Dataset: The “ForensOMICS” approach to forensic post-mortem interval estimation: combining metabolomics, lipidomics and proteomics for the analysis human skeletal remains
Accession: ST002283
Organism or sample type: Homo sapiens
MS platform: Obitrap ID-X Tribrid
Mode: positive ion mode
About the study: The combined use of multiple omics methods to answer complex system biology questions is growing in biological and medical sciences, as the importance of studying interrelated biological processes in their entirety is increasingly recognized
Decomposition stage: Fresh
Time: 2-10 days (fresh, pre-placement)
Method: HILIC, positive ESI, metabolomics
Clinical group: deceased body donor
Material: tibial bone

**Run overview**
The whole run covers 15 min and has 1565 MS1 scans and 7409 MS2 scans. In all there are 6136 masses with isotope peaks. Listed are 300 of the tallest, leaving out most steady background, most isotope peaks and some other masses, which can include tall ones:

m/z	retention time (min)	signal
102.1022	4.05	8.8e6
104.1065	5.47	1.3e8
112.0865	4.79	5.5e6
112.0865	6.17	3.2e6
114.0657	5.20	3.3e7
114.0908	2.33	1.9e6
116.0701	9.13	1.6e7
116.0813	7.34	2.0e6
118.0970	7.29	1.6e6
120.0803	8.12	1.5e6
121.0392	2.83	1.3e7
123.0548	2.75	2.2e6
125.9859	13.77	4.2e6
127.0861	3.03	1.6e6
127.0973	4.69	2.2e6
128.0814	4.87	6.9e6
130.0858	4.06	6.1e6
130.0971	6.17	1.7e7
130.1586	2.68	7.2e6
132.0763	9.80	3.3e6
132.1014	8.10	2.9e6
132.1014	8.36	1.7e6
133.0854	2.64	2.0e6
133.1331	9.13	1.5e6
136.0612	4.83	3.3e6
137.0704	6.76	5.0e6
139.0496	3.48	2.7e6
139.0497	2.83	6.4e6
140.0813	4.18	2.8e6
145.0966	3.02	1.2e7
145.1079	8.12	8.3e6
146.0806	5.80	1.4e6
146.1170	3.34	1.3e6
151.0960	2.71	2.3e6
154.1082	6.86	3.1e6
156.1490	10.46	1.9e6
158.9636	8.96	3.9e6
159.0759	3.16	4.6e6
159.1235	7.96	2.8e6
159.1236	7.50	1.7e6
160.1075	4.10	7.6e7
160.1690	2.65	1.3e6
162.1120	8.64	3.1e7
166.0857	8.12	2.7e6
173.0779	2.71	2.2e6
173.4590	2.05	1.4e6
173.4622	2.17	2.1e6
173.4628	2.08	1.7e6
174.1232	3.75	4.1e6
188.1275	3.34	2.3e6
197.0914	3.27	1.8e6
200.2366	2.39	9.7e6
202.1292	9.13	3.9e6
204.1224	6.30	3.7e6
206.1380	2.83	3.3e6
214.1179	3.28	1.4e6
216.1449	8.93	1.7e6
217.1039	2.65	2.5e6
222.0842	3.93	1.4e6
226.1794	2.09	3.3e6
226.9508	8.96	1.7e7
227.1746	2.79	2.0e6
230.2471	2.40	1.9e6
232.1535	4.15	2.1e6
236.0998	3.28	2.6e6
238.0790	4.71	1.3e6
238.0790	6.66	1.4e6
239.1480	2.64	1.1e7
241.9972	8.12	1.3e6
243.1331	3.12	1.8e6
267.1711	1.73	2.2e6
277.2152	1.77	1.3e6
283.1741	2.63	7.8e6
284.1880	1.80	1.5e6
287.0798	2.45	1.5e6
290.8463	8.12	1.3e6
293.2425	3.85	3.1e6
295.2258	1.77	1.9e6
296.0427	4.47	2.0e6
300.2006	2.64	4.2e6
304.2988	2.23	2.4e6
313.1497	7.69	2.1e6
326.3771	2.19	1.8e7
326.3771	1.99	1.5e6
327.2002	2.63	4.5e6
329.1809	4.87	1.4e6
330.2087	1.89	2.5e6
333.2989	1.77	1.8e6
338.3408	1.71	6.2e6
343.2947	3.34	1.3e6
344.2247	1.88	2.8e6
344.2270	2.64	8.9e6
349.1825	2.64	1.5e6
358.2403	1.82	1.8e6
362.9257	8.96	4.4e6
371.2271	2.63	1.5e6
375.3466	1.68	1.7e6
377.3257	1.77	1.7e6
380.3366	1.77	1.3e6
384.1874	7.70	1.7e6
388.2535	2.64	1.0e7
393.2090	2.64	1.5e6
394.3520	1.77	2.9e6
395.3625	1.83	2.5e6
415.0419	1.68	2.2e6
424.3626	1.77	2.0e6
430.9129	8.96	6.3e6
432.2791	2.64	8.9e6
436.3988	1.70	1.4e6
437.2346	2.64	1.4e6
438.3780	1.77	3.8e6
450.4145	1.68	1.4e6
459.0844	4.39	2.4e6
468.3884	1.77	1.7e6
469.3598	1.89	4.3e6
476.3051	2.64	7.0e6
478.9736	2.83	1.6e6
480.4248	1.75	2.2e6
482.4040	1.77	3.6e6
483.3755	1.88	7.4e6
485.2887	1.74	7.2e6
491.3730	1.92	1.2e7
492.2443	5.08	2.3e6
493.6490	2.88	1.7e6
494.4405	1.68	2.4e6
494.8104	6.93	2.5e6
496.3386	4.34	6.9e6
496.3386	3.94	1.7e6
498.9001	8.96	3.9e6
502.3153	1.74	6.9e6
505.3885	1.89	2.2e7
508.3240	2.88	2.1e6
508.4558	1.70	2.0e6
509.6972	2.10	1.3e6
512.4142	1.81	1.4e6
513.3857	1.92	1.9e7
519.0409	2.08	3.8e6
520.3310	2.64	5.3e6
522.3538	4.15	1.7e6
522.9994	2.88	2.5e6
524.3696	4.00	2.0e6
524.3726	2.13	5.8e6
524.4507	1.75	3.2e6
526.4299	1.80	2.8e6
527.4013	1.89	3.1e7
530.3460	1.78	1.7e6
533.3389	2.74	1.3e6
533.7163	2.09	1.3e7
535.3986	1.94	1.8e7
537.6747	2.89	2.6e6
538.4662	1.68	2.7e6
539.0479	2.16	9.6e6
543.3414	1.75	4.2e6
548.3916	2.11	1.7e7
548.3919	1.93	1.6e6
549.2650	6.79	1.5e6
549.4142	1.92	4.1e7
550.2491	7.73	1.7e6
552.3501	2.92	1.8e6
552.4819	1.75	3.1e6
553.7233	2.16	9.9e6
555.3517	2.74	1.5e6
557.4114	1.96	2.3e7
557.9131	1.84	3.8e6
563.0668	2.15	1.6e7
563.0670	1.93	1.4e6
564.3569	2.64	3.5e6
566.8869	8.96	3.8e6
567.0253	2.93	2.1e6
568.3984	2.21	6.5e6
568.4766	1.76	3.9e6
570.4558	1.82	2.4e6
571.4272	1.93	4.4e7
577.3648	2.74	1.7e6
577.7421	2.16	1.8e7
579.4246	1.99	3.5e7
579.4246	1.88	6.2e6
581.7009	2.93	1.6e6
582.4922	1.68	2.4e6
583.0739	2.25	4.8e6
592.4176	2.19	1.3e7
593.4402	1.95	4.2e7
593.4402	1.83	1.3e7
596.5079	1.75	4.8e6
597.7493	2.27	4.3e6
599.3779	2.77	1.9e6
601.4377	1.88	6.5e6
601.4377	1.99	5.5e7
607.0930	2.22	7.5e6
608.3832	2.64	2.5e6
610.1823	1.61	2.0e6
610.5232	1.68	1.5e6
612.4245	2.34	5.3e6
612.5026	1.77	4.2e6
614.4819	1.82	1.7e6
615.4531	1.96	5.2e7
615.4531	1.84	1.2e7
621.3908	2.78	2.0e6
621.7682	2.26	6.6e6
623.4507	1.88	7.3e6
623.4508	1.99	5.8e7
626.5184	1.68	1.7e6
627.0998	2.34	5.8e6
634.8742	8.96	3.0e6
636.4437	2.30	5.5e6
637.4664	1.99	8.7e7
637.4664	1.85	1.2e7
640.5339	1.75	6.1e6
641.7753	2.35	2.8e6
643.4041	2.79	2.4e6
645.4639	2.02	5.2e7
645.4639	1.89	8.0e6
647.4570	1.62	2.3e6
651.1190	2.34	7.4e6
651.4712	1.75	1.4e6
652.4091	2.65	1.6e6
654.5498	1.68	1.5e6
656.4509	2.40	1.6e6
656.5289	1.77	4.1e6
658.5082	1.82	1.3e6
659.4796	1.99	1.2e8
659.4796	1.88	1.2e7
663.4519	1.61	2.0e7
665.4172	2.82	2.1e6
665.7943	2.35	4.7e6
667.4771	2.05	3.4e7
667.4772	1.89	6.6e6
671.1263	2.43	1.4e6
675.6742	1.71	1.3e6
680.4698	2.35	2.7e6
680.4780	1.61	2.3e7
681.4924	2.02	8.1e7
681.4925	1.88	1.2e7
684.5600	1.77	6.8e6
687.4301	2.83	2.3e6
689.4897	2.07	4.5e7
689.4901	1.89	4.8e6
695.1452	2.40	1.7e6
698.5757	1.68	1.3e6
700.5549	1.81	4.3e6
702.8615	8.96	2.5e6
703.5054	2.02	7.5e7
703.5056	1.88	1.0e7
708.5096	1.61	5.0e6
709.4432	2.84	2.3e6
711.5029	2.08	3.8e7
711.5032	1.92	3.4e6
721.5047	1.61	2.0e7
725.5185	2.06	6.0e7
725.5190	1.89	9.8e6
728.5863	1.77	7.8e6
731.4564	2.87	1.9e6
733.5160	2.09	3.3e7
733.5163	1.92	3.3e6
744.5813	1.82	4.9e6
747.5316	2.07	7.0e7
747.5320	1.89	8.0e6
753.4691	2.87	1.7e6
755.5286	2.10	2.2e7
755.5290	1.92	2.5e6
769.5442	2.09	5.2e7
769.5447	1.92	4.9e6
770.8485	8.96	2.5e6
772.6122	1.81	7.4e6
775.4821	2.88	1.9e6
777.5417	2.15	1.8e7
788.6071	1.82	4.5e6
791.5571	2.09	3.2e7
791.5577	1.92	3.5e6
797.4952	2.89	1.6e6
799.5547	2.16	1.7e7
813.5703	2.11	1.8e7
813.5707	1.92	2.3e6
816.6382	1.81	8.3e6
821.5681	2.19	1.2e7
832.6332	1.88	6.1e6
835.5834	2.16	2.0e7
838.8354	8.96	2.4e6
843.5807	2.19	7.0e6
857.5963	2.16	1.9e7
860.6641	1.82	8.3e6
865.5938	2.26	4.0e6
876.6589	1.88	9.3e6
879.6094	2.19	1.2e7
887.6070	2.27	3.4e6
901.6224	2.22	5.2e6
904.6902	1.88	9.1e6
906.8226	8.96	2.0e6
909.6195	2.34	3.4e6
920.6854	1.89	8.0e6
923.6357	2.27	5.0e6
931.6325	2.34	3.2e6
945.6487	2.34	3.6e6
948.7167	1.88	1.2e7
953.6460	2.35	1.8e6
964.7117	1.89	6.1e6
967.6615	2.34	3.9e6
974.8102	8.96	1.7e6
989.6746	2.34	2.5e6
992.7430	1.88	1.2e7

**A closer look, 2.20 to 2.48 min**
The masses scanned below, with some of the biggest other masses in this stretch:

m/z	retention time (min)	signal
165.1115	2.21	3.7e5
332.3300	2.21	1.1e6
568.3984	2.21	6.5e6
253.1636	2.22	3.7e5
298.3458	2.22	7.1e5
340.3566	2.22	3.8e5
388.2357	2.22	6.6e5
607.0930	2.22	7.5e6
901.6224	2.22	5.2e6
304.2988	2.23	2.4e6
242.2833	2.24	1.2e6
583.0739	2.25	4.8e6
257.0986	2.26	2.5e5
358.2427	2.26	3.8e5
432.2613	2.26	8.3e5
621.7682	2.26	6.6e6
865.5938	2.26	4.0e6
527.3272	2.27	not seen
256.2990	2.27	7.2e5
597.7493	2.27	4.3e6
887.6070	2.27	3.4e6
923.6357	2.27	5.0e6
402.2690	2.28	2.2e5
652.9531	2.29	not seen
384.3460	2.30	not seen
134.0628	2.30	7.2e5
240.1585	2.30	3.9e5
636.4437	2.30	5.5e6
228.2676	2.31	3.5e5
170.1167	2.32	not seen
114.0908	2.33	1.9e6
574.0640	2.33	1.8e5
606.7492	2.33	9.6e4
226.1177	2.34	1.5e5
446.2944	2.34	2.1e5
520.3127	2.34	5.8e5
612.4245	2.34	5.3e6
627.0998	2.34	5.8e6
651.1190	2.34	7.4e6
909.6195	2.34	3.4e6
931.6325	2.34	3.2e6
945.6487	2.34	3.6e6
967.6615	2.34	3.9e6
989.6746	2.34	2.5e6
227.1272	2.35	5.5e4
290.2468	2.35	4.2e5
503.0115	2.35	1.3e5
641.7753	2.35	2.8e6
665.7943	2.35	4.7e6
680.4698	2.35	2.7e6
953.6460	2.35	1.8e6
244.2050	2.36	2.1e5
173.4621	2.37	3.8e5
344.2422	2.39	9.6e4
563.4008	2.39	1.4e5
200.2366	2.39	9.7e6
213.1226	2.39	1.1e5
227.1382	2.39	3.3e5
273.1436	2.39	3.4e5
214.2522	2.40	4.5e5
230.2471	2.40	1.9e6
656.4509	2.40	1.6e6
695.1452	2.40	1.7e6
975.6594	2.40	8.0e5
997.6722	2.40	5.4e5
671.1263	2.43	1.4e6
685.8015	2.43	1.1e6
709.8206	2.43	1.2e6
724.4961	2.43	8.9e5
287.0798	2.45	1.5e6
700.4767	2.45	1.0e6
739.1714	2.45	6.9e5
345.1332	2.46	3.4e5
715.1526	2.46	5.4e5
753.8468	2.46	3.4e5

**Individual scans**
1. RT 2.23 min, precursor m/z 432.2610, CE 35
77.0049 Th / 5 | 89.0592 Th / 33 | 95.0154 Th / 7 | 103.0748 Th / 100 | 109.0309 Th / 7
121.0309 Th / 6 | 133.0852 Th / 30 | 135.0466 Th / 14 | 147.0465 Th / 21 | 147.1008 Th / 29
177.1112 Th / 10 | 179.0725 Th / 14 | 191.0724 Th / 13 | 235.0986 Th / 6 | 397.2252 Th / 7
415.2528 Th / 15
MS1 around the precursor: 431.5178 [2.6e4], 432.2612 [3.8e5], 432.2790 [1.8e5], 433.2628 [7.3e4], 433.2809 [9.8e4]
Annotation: No confident match or formula.

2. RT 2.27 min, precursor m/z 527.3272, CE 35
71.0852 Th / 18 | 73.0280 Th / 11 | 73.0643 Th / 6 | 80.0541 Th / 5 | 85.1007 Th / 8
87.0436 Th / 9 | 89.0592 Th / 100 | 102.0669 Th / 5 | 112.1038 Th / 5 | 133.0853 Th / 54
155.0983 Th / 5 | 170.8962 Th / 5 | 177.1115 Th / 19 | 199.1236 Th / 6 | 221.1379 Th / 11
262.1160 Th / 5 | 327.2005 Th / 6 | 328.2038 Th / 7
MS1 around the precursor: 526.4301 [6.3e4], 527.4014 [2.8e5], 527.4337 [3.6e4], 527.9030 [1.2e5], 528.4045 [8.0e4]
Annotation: No confident match or formula.

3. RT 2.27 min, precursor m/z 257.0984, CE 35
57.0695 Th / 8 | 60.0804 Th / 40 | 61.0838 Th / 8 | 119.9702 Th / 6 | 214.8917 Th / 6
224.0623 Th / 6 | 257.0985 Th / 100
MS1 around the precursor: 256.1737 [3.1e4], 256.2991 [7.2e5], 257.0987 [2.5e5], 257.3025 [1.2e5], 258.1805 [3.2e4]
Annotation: Unassigned.

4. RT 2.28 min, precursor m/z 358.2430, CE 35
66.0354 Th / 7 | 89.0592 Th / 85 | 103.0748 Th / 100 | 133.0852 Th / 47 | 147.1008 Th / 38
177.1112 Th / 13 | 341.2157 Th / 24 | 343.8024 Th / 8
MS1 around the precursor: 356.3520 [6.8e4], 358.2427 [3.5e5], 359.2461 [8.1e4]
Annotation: Likely COCCOCCOCCOCCOCCOCCOCCO (C15H32O8, [M+NH4]+). Estimated probability 0.76. Class: Organooxygen compounds.
Peak formulas, by exact mass:
- m/z 89.0592 C4H9O2+
- m/z 103.0748 C5H11O2+ from *CCOCCOC
- m/z 133.0852 C6H13O3+
- m/z 147.1008 C7H15O3+ from *CCOCCOCCOC
- m/z 177.1112 C8H17O4+
- m/z 341.2157 C15H33O8+
Candidates for C15H32O8 [M+NH4]+, with the chance of each:
- COCCOCCOCCOCCOCCOCCOCCO, p=0.76
- not listed, p=0.24

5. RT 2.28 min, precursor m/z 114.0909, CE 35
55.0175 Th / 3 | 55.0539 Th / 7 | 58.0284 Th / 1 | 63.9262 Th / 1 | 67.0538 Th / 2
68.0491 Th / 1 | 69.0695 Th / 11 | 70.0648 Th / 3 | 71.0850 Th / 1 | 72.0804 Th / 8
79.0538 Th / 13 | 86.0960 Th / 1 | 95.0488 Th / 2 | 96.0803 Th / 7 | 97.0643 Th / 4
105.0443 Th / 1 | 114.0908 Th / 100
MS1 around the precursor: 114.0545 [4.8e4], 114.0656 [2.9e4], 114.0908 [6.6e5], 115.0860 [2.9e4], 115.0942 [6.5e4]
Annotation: The ion is C6H12NO+. Estimated probability 1.00.
Peak formulas, by exact mass:
- m/z 55.0175 C3H3O+
- m/z 55.0539 C4H7+
- m/z 58.0284 C2H4NO+
- m/z 67.0538 C5H7+
- m/z 68.0491 C4H6N+
- m/z 69.0695 C5H9+
- m/z 70.0648 C4H8N+
- m/z 71.0850 C5H11+
- m/z 72.0804 C4H10N+
- m/z 79.0538 C6H7+
- m/z 86.0960 C5H12N+
- m/z 96.0803 C6H10N+
- m/z 97.0643 C6H9O+
- m/z 114.0908 precursor

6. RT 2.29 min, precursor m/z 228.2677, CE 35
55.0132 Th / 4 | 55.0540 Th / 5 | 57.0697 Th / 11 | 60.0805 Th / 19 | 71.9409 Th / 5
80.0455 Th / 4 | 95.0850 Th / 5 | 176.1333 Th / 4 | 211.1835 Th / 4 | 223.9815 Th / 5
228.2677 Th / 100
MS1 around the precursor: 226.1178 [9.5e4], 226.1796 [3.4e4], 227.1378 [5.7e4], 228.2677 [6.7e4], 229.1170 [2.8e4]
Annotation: The ion is C15H34N+. Estimated probability 0.99. Class: Organonitrogen compounds.
Peak formulas, by exact mass:
- m/z 55.0540 C4H7+
- m/z 57.0697 C4H9+
- m/z 60.0805 C3H10N+
- m/z 228.2677 precursor

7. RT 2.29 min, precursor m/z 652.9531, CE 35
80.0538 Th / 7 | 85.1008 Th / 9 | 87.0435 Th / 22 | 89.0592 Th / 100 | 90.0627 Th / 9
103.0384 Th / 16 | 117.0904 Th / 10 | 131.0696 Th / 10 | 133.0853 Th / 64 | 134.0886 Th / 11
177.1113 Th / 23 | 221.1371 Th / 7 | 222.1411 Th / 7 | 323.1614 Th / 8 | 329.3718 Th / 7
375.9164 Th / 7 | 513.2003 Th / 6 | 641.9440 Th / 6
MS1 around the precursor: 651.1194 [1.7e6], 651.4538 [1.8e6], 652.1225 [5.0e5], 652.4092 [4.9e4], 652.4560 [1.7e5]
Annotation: No confident match or formula.

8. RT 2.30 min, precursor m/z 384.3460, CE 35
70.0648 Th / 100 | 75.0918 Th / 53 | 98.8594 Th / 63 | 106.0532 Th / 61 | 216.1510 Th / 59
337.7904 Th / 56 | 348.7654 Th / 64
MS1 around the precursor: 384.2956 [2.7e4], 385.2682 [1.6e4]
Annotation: Likely formula C23H45NO3 ([M+H]+, ion C23H46NO3+). Some main peaks are unassigned, so the spectrum may be mixed.

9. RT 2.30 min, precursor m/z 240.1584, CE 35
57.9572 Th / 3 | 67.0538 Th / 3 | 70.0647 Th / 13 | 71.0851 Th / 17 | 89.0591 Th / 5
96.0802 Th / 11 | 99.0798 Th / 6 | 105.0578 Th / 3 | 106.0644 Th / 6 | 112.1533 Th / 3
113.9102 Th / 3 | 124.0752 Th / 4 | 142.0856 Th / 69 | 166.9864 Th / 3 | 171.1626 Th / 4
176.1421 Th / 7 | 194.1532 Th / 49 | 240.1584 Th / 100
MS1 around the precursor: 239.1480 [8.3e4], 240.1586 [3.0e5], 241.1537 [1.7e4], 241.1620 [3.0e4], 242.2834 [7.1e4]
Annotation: Likely formula C13H21NO3 ([M+H]+, ion C13H22NO3+). Estimated probability 0.70.
Peak formulas, by exact mass:
- m/z 67.0538 C5H7+
- m/z 70.0647 C4H8N+
- m/z 71.0851 C5H11+
- m/z 96.0802 C6H10N+
- m/z 99.0798 C6H11O+
- m/z 106.0644 C7H8N+
- m/z 124.0752 C7H10NO+
- m/z 142.0856 C7H12NO2+
- m/z 176.1421 C12H18N+
- m/z 194.1532 C12H20NO+
- m/z 240.1584 precursor

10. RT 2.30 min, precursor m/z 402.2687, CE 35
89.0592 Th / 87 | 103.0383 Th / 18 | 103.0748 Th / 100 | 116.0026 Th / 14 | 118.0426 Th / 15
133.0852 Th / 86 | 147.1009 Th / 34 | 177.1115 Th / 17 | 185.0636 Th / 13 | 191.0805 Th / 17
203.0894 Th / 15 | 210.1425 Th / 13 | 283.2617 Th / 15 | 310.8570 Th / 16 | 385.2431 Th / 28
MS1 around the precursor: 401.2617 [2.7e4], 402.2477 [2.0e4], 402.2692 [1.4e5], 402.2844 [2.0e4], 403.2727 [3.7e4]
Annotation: Likely formula C17H36O9 ([M+NH4]+, ion C17H40NO9+). Estimated probability 0.95.
Peak formulas, by exact mass:
- m/z 89.0592 C4H9O2+
- m/z 103.0383 C4H7O3+
- m/z 103.0748 C5H11O2+
- m/z 133.0852 C6H13O3+
- m/z 147.1009 C7H15O3+
- m/z 177.1115 C8H17O4+
- m/z 203.0894 C9H15O5+

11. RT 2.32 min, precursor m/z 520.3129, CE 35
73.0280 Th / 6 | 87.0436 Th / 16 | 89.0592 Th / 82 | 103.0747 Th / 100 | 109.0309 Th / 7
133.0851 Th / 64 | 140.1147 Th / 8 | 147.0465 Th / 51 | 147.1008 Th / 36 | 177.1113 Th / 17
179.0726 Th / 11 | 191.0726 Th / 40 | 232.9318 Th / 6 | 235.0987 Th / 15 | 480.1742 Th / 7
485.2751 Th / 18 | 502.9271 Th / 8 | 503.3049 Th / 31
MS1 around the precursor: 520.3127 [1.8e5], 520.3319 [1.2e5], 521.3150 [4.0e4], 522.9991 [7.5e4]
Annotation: Neutral losses: H2O + NH3 to 485.2751.

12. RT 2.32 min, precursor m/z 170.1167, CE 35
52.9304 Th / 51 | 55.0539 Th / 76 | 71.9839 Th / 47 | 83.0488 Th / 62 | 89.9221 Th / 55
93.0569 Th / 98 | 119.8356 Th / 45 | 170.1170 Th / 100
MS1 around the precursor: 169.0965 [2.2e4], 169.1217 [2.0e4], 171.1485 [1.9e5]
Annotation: Likely formula C9H15NO2 ([M+H]+, ion C9H16NO2+). Estimated probability 0.90.
Peak formulas, by exact mass:
- m/z 55.0539 C4H7+
- m/z 83.0488 C5H7O+
- m/z 93.0569 C6H7N+•
- m/z 170.1170 precursor

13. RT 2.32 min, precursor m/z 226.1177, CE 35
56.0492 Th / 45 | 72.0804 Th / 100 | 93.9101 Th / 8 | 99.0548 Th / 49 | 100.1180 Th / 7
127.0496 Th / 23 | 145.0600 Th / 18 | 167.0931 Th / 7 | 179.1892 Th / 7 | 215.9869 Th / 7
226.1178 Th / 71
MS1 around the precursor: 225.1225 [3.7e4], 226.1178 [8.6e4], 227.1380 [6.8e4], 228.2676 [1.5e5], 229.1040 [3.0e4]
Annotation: Tentative composition C10H16N3O3+. Estimated probability 0.74.
Peak formulas, by exact mass:
- m/z 56.0492 C3H6N+
- m/z 72.0804 C4H10N+
- m/z 99.0548 C4H7N2O+
- m/z 127.0496 C5H7N2O2+
- m/z 145.0600 C5H9N2O3+
- m/z 226.1178 precursor
Candidates for C10H15N3O3 [M+H]+, with the chance of each:
- 5-ethyl-5-pyrrolidin-1-yl-1,3-diazinane-2,4,6-trione, CCC1(N2CCCC2)C(=O)NC(=O)NC1=O, p=0.11
- not listed, p=0.89

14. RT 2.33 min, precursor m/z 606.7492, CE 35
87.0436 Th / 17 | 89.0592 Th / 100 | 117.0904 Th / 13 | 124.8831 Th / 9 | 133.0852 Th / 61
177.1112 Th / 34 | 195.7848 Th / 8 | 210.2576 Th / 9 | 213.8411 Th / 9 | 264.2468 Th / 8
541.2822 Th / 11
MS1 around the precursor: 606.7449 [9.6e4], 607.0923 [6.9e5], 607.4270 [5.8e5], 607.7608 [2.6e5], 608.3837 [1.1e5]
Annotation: Not annotated. The spectrum may be mixed.

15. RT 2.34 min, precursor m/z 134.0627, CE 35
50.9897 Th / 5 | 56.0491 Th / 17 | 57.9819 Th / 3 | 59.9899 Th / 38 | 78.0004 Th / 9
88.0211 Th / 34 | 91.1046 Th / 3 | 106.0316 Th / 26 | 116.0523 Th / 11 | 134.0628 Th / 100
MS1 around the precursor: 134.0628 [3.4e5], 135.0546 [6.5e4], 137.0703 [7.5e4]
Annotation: Likely formula C5H11NOS ([M+H]+, ion C5H12NOS+). Estimated probability 0.98.
Peak formulas, by exact mass:
- m/z 50.9897 H3OS+
- m/z 56.0491 C3H6N+
- m/z 59.9899 CH2NS+
- m/z 78.0004 CH4NOS+
- m/z 88.0211 C3H6NS+
- m/z 106.0316 C3H8NOS+
- m/z 116.0523 C5H10NS+
- m/z 134.0628 precursor

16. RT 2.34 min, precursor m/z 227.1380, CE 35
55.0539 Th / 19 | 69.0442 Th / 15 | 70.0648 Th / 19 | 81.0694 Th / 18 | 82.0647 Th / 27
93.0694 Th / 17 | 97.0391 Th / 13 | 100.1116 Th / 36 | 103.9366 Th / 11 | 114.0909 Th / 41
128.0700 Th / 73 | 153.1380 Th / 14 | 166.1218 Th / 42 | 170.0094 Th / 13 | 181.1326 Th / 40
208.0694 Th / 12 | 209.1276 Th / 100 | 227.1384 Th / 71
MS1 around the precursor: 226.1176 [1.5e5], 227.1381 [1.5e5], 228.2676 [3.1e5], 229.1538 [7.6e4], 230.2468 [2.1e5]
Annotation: Likely formula C11H18N2O3 ([M+H]+, ion C11H19N2O3+). Estimated probability 0.84.
Peak formulas, by exact mass:
- m/z 55.0539 C4H7+
- m/z 69.0442 C3H5N2+
- m/z 70.0648 C4H8N+
- m/z 81.0694 C6H9+
- m/z 82.0647 C5H8N+
- m/z 93.0694 C7H9+
- m/z 97.0391 C4H5N2O+
- m/z 100.1116 C6H14N+
- m/z 114.0909 C6H12NO+
- m/z 128.0700 C6H10NO2+
- m/z 153.1380 C9H17N2+
- m/z 166.1218 C10H16NO+
- m/z 181.1326 C10H17N2O+
- m/z 209.1276 C11H17N2O2+
- m/z 227.1384 precursor

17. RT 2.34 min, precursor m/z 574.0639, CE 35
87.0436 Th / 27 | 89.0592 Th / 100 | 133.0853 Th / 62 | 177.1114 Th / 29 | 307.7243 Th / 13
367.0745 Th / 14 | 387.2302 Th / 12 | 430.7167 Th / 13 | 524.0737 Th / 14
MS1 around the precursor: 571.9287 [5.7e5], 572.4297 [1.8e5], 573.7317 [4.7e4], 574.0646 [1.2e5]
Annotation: Not annotated.

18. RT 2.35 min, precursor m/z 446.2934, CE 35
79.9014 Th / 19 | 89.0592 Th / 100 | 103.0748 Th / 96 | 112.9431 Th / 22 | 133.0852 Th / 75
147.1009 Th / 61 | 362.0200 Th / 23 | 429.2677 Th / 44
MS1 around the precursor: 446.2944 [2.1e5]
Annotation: Likely formula C19H40O10 ([M+NH4]+, ion C19H44NO10+). Estimated probability 0.95.
Peak formulas, by exact mass:
- m/z 89.0592 C4H9O2+
- m/z 103.0748 C5H11O2+
- m/z 133.0852 C6H13O3+
- m/z 147.1009 C7H15O3+
- m/z 429.2677 C19H41O10+
Candidates for C19H40O10 [M+NH4]+, with the chance of each:
- nonaethylene glycol monomethyl ether, COCCOCCOCCOCCOCCOCCOCCOCCOCCO, p=0.50
- not listed, p=0.50

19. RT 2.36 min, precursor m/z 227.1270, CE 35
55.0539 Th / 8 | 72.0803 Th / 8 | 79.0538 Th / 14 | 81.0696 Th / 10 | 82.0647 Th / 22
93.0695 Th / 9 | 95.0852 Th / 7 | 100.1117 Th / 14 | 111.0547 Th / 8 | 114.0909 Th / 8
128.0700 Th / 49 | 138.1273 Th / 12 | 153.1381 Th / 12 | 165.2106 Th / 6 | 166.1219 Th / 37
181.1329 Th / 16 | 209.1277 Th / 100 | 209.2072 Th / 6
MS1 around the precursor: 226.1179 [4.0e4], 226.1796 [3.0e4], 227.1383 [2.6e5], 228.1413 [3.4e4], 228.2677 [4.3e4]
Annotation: Tentative composition C12H19O4+. This scan alone may not settle the call. Some main peaks are unassigned, so the spectrum may be mixed. The spectrum may be mixed.

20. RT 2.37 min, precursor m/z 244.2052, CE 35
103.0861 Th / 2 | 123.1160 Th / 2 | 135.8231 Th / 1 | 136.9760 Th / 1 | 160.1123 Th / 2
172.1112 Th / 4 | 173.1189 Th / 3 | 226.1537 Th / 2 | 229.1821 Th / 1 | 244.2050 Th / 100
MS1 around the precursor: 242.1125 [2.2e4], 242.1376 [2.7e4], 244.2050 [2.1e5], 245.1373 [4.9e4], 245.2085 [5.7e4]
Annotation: The ion is C17H26N+. Estimated probability 0.91.
Peak formulas, by exact mass:
- m/z 123.1160 C9H15+
- m/z 172.1112 C12H14N+
- m/z 173.1189 C12H15N+•
- m/z 229.1821 C16H23N+•
- m/z 244.2050 precursor

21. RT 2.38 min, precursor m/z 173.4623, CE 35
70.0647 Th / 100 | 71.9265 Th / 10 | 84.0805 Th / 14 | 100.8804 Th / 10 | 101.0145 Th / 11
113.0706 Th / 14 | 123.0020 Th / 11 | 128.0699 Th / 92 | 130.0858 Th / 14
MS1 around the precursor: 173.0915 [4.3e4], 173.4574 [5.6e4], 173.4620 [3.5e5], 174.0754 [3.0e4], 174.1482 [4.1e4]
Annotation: No annotation.

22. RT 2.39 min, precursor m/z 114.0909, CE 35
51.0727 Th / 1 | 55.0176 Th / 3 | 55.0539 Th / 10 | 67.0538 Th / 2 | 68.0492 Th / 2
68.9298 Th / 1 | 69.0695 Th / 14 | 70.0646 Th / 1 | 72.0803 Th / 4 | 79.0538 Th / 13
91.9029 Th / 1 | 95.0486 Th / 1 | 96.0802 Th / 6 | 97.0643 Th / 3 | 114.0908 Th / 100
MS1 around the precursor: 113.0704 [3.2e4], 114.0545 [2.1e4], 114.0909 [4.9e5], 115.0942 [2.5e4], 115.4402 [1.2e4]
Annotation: The ion is C6H12NO+. Estimated probability 1.00.
Peak formulas, by exact mass:
- m/z 55.0176 C3H3O+
- m/z 55.0539 C4H7+
- m/z 67.0538 C5H7+
- m/z 68.0492 C4H6N+
- m/z 69.0695 C5H9+
- m/z 70.0646 C4H8N+
- m/z 72.0803 C4H10N+
- m/z 79.0538 C6H7+
- m/z 96.0802 C6H10N+
- m/z 97.0643 C6H9O+
- m/z 114.0908 precursor

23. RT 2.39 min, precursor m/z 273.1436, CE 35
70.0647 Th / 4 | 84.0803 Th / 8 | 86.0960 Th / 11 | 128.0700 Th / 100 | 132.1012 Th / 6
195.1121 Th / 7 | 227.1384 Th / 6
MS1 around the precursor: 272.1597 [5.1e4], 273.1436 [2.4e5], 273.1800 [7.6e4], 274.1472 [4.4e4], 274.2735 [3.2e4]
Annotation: Likely formula C12H20N2O5 ([M+H]+, ion C12H21N2O5+). Estimated probability 0.98. Class: Carboxylic acids and derivatives.
Peak formulas, by exact mass:
- m/z 70.0647 C4H8N+
- m/z 84.0803 C5H10N+
- m/z 86.0960 C5H12N+
- m/z 128.0700 C6H10NO2+
- m/z 132.1012 C6H14NO2+
- m/z 195.1121 C10H15N2O2+
- m/z 227.1384 C11H19N2O3+
Candidates for C12H20N2O5 [M+H]+, with the chance of each:
- COC(=O)N1CCCC1C(=O)NC(C(=O)O)C(C)C (in silico), p=0.22
- not listed, p=0.78

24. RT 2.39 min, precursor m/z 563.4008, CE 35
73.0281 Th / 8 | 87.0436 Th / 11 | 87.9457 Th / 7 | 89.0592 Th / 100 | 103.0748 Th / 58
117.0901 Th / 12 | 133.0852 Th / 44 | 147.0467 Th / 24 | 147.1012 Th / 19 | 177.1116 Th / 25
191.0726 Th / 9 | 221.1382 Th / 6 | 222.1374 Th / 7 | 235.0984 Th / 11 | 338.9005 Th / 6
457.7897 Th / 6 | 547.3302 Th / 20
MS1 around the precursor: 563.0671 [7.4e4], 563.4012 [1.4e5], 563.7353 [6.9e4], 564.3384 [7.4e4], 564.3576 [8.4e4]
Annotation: Not annotated. The spectrum may be mixed.

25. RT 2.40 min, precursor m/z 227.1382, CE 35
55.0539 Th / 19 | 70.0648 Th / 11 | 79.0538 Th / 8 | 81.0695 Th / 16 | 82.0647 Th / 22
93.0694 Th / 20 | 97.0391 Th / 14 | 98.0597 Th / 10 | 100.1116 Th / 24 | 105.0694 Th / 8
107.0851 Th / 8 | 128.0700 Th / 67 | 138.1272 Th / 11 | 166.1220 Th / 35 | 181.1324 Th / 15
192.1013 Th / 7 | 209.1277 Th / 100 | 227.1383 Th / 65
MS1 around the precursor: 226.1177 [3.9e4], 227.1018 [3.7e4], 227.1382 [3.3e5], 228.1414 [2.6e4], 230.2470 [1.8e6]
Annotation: Likely formula C11H18N2O3 ([M+H]+, ion C11H19N2O3+). Estimated probability 0.85.
Peak formulas, by exact mass:
- m/z 55.0539 C4H7+
- m/z 70.0648 C4H8N+
- m/z 79.0538 C6H7+
- m/z 81.0695 C6H9+
- m/z 82.0647 C5H8N+
- m/z 93.0694 C7H9+
- m/z 97.0391 C4H5N2O+
- m/z 98.0597 C5H8NO+
- m/z 100.1116 C6H14N+
- m/z 105.0694 C8H9+
- m/z 107.0851 C8H11+
- m/z 128.0700 C6H10NO2+
- m/z 138.1272 C9H16N+
- m/z 166.1220 C10H16NO+
- m/z 181.1324 C10H17N2O+
- m/z 192.1013 C11H14NO2+
- m/z 209.1277 C11H17N2O2+
- m/z 227.1383 precursor

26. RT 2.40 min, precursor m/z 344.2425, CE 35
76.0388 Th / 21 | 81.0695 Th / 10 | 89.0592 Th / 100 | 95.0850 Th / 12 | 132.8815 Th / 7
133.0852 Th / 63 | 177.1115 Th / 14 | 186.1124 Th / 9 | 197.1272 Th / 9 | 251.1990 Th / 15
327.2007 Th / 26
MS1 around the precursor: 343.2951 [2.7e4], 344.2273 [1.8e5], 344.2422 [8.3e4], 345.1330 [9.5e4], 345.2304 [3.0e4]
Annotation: Likely formula C18H33NO5 ([M+H]+, ion C18H34NO5+). This scan alone may not settle the call. Estimated probability 0.81. The spectrum may be mixed.
Peak formulas, by exact mass:
- m/z 76.0388 C2H6NO2+
- m/z 81.0695 C6H9+
- m/z 95.0850 C7H11+
- m/z 186.1124 C9H16NO3+
- m/z 251.1990 C16H27O2+
Candidates for C18H33NO5 [M+H]+, with the chance of each:
- O=C(O)CNC(=O)CCCCCCCCC(=O)CCCCCCO (in silico), p=0.15
- not listed, p=0.85

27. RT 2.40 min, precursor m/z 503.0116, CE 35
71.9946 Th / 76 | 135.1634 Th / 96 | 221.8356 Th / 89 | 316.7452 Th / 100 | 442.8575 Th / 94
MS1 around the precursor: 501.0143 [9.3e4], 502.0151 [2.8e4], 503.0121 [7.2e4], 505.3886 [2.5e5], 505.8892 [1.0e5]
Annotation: Likely inorganic or metal-containing ion. Estimated probability 0.65.

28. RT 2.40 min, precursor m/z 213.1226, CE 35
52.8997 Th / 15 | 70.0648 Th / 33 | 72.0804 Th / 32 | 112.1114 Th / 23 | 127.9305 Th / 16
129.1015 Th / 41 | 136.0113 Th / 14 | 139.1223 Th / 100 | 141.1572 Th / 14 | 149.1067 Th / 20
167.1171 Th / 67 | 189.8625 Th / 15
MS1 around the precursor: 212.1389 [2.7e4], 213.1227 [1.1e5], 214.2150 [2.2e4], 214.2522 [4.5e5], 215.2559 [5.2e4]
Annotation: The ion is C10H17N2O3+. Estimated probability 1.00.
Peak formulas, by exact mass:
- m/z 70.0648 C4H8N+
- m/z 72.0804 C4H10N+
- m/z 112.1114 C7H14N+
- m/z 129.1015 C6H13N2O+
- m/z 139.1223 C8H15N2+
- m/z 149.1067 C9H13N2+
- m/z 167.1171 C9H15N2O+

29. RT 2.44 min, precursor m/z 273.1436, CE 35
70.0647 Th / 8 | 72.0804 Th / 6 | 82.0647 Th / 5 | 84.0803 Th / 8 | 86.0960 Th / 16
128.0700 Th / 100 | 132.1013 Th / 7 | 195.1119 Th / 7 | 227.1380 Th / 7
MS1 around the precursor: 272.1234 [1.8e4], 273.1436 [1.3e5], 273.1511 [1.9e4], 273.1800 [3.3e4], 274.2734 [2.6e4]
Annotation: Likely formula C12H20N2O5 ([M+H]+, ion C12H21N2O5+). Estimated probability 0.97.
Peak formulas, by exact mass:
- m/z 70.0647 C4H8N+
- m/z 72.0804 C4H10N+
- m/z 82.0647 C5H8N+
- m/z 84.0803 C5H10N+
- m/z 86.0960 C5H12N+
- m/z 128.0700 C6H10NO2+
- m/z 132.1013 C6H14NO2+
- m/z 195.1119 C10H15N2O2+
- m/z 227.1380 C11H19N2O3+
Candidates for C12H20N2O5 [M+H]+, with the chance of each:
- COC(=O)N1CCCC1C(=O)NC(C(=O)O)C(C)C (in silico), p=0.22
- not listed, p=0.78

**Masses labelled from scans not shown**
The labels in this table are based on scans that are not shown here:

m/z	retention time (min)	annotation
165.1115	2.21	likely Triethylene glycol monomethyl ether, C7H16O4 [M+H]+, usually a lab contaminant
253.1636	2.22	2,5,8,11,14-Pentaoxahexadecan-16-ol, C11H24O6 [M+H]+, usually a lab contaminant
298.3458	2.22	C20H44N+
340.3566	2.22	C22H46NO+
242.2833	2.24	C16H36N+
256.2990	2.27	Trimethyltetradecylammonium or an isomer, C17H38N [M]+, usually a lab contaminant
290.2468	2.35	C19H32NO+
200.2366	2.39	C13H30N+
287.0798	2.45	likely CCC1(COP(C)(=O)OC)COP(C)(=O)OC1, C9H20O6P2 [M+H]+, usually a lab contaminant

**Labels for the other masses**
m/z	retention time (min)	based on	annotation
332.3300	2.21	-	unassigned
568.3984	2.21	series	likely an ethoxylated polymer, one of a series 44.026 Da apart in neutral mass
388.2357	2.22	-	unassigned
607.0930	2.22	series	likely an ethoxylated polymer, one of a series 44.026 Da apart in neutral mass
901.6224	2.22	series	likely an ethoxylated polymer, one of a series 44.026 Da apart in neutral mass
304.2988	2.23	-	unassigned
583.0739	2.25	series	likely an ethoxylated polymer, one of a series 44.026 Da apart in neutral mass
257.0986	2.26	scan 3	unassigned
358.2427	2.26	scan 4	likely COCCOCCOCCOCCOCCOCCOCCO, C15H32O8 [M+NH4]+, usually a lab contaminant
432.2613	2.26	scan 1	unassigned
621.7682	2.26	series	likely an ethoxylated polymer, one of a series 44.026 Da apart in neutral mass
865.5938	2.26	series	likely an ethoxylated polymer, one of a series 44.026 Da apart in neutral mass
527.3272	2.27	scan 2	unassigned
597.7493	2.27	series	likely an ethoxylated polymer, one of a series 44.026 Da apart in neutral mass
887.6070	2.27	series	likely an ethoxylated polymer, one of a series 44.026 Da apart in neutral mass
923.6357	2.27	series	likely an ethoxylated polymer, one of a series 44.026 Da apart in neutral mass
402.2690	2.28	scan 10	probably C17H36O9 [M+NH4]+
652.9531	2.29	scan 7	unassigned
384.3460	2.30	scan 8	probably C23H45NO3 [M+H]+ (the spectrum may be mixed) (not in the survey scan, so doubtful)
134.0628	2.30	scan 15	probably C5H11NOS [M+H]+
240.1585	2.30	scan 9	probably C13H21NO3 [M+H]+
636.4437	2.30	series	likely an ethoxylated polymer, one of a series 44.026 Da apart in neutral mass
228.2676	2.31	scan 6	C15H34N+
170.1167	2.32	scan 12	probably C9H15NO2 [M+H]+ (not in the survey scan, so doubtful)
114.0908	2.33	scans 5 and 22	C6H12NO+
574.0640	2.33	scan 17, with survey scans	probably an isotope peak of 573.7300
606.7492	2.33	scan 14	unassigned
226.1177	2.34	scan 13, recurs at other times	tentatively C10H16N3O3+ (perhaps background, or a peak's tail)
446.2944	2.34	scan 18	probably C19H40O10 [M+NH4]+
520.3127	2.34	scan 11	unassigned
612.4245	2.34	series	likely an ethoxylated polymer, one of a series 44.026 Da apart in neutral mass
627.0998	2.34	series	likely an ethoxylated polymer, one of a series 44.026 Da apart in neutral mass
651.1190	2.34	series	likely an ethoxylated polymer, one of a series 44.026 Da apart in neutral mass
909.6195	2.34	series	likely an ethoxylated polymer, one of a series 44.026 Da apart in neutral mass
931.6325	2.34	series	likely an ethoxylated polymer, one of a series 44.026 Da apart in neutral mass
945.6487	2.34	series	likely an ethoxylated polymer, one of a series 44.026 Da apart in neutral mass
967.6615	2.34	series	likely an ethoxylated polymer, one of a series 44.026 Da apart in neutral mass
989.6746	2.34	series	likely an ethoxylated polymer, one of a series 44.026 Da apart in neutral mass
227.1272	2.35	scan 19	tentatively C12H19O4+ (the spectrum may be mixed)
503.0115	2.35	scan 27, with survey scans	probably an isotope peak of 501.0139
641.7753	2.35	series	likely an ethoxylated polymer, one of a series 44.026 Da apart in neutral mass
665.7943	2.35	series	likely an ethoxylated polymer, one of a series 44.026 Da apart in neutral mass
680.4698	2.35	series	likely an ethoxylated polymer, one of a series 44.026 Da apart in neutral mass
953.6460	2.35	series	likely an ethoxylated polymer, one of a series 44.026 Da apart in neutral mass
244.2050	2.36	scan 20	C17H26N+
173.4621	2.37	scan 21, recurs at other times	unassigned (perhaps background, or a peak's tail)
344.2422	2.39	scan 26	probably C18H33NO5 [M+H]+ (the spectrum may be mixed)
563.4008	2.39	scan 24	unassigned
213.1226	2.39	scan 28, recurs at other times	C10H17N2O3+ (perhaps background, or a peak's tail)
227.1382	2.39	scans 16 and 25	probably C11H18N2O3 [M+H]+
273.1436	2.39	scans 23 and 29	probably C12H20N2O5 [M+H]+
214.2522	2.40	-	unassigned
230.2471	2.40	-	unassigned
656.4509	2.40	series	likely an ethoxylated polymer, one of a series 44.026 Da apart in neutral mass
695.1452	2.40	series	likely an ethoxylated polymer, one of a series 44.026 Da apart in neutral mass
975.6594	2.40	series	likely an ethoxylated polymer, one of a series 44.026 Da apart in neutral mass
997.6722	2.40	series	likely an ethoxylated polymer, one of a series 44.026 Da apart in neutral mass
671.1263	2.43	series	likely an ethoxylated polymer, one of a series 44.026 Da apart in neutral mass
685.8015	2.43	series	likely an ethoxylated polymer, one of a series 44.026 Da apart in neutral mass
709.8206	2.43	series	likely an ethoxylated polymer, one of a series 44.026 Da apart in neutral mass
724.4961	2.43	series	likely an ethoxylated polymer, one of a series 44.026 Da apart in neutral mass
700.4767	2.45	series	likely an ethoxylated polymer, one of a series 44.026 Da apart in neutral mass
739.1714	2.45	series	likely an ethoxylated polymer, one of a series 44.026 Da apart in neutral mass
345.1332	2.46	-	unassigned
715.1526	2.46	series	likely an ethoxylated polymer, one of a series 44.026 Da apart in neutral mass
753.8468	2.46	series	likely an ethoxylated polymer, one of a series 44.026 Da apart in neutral mass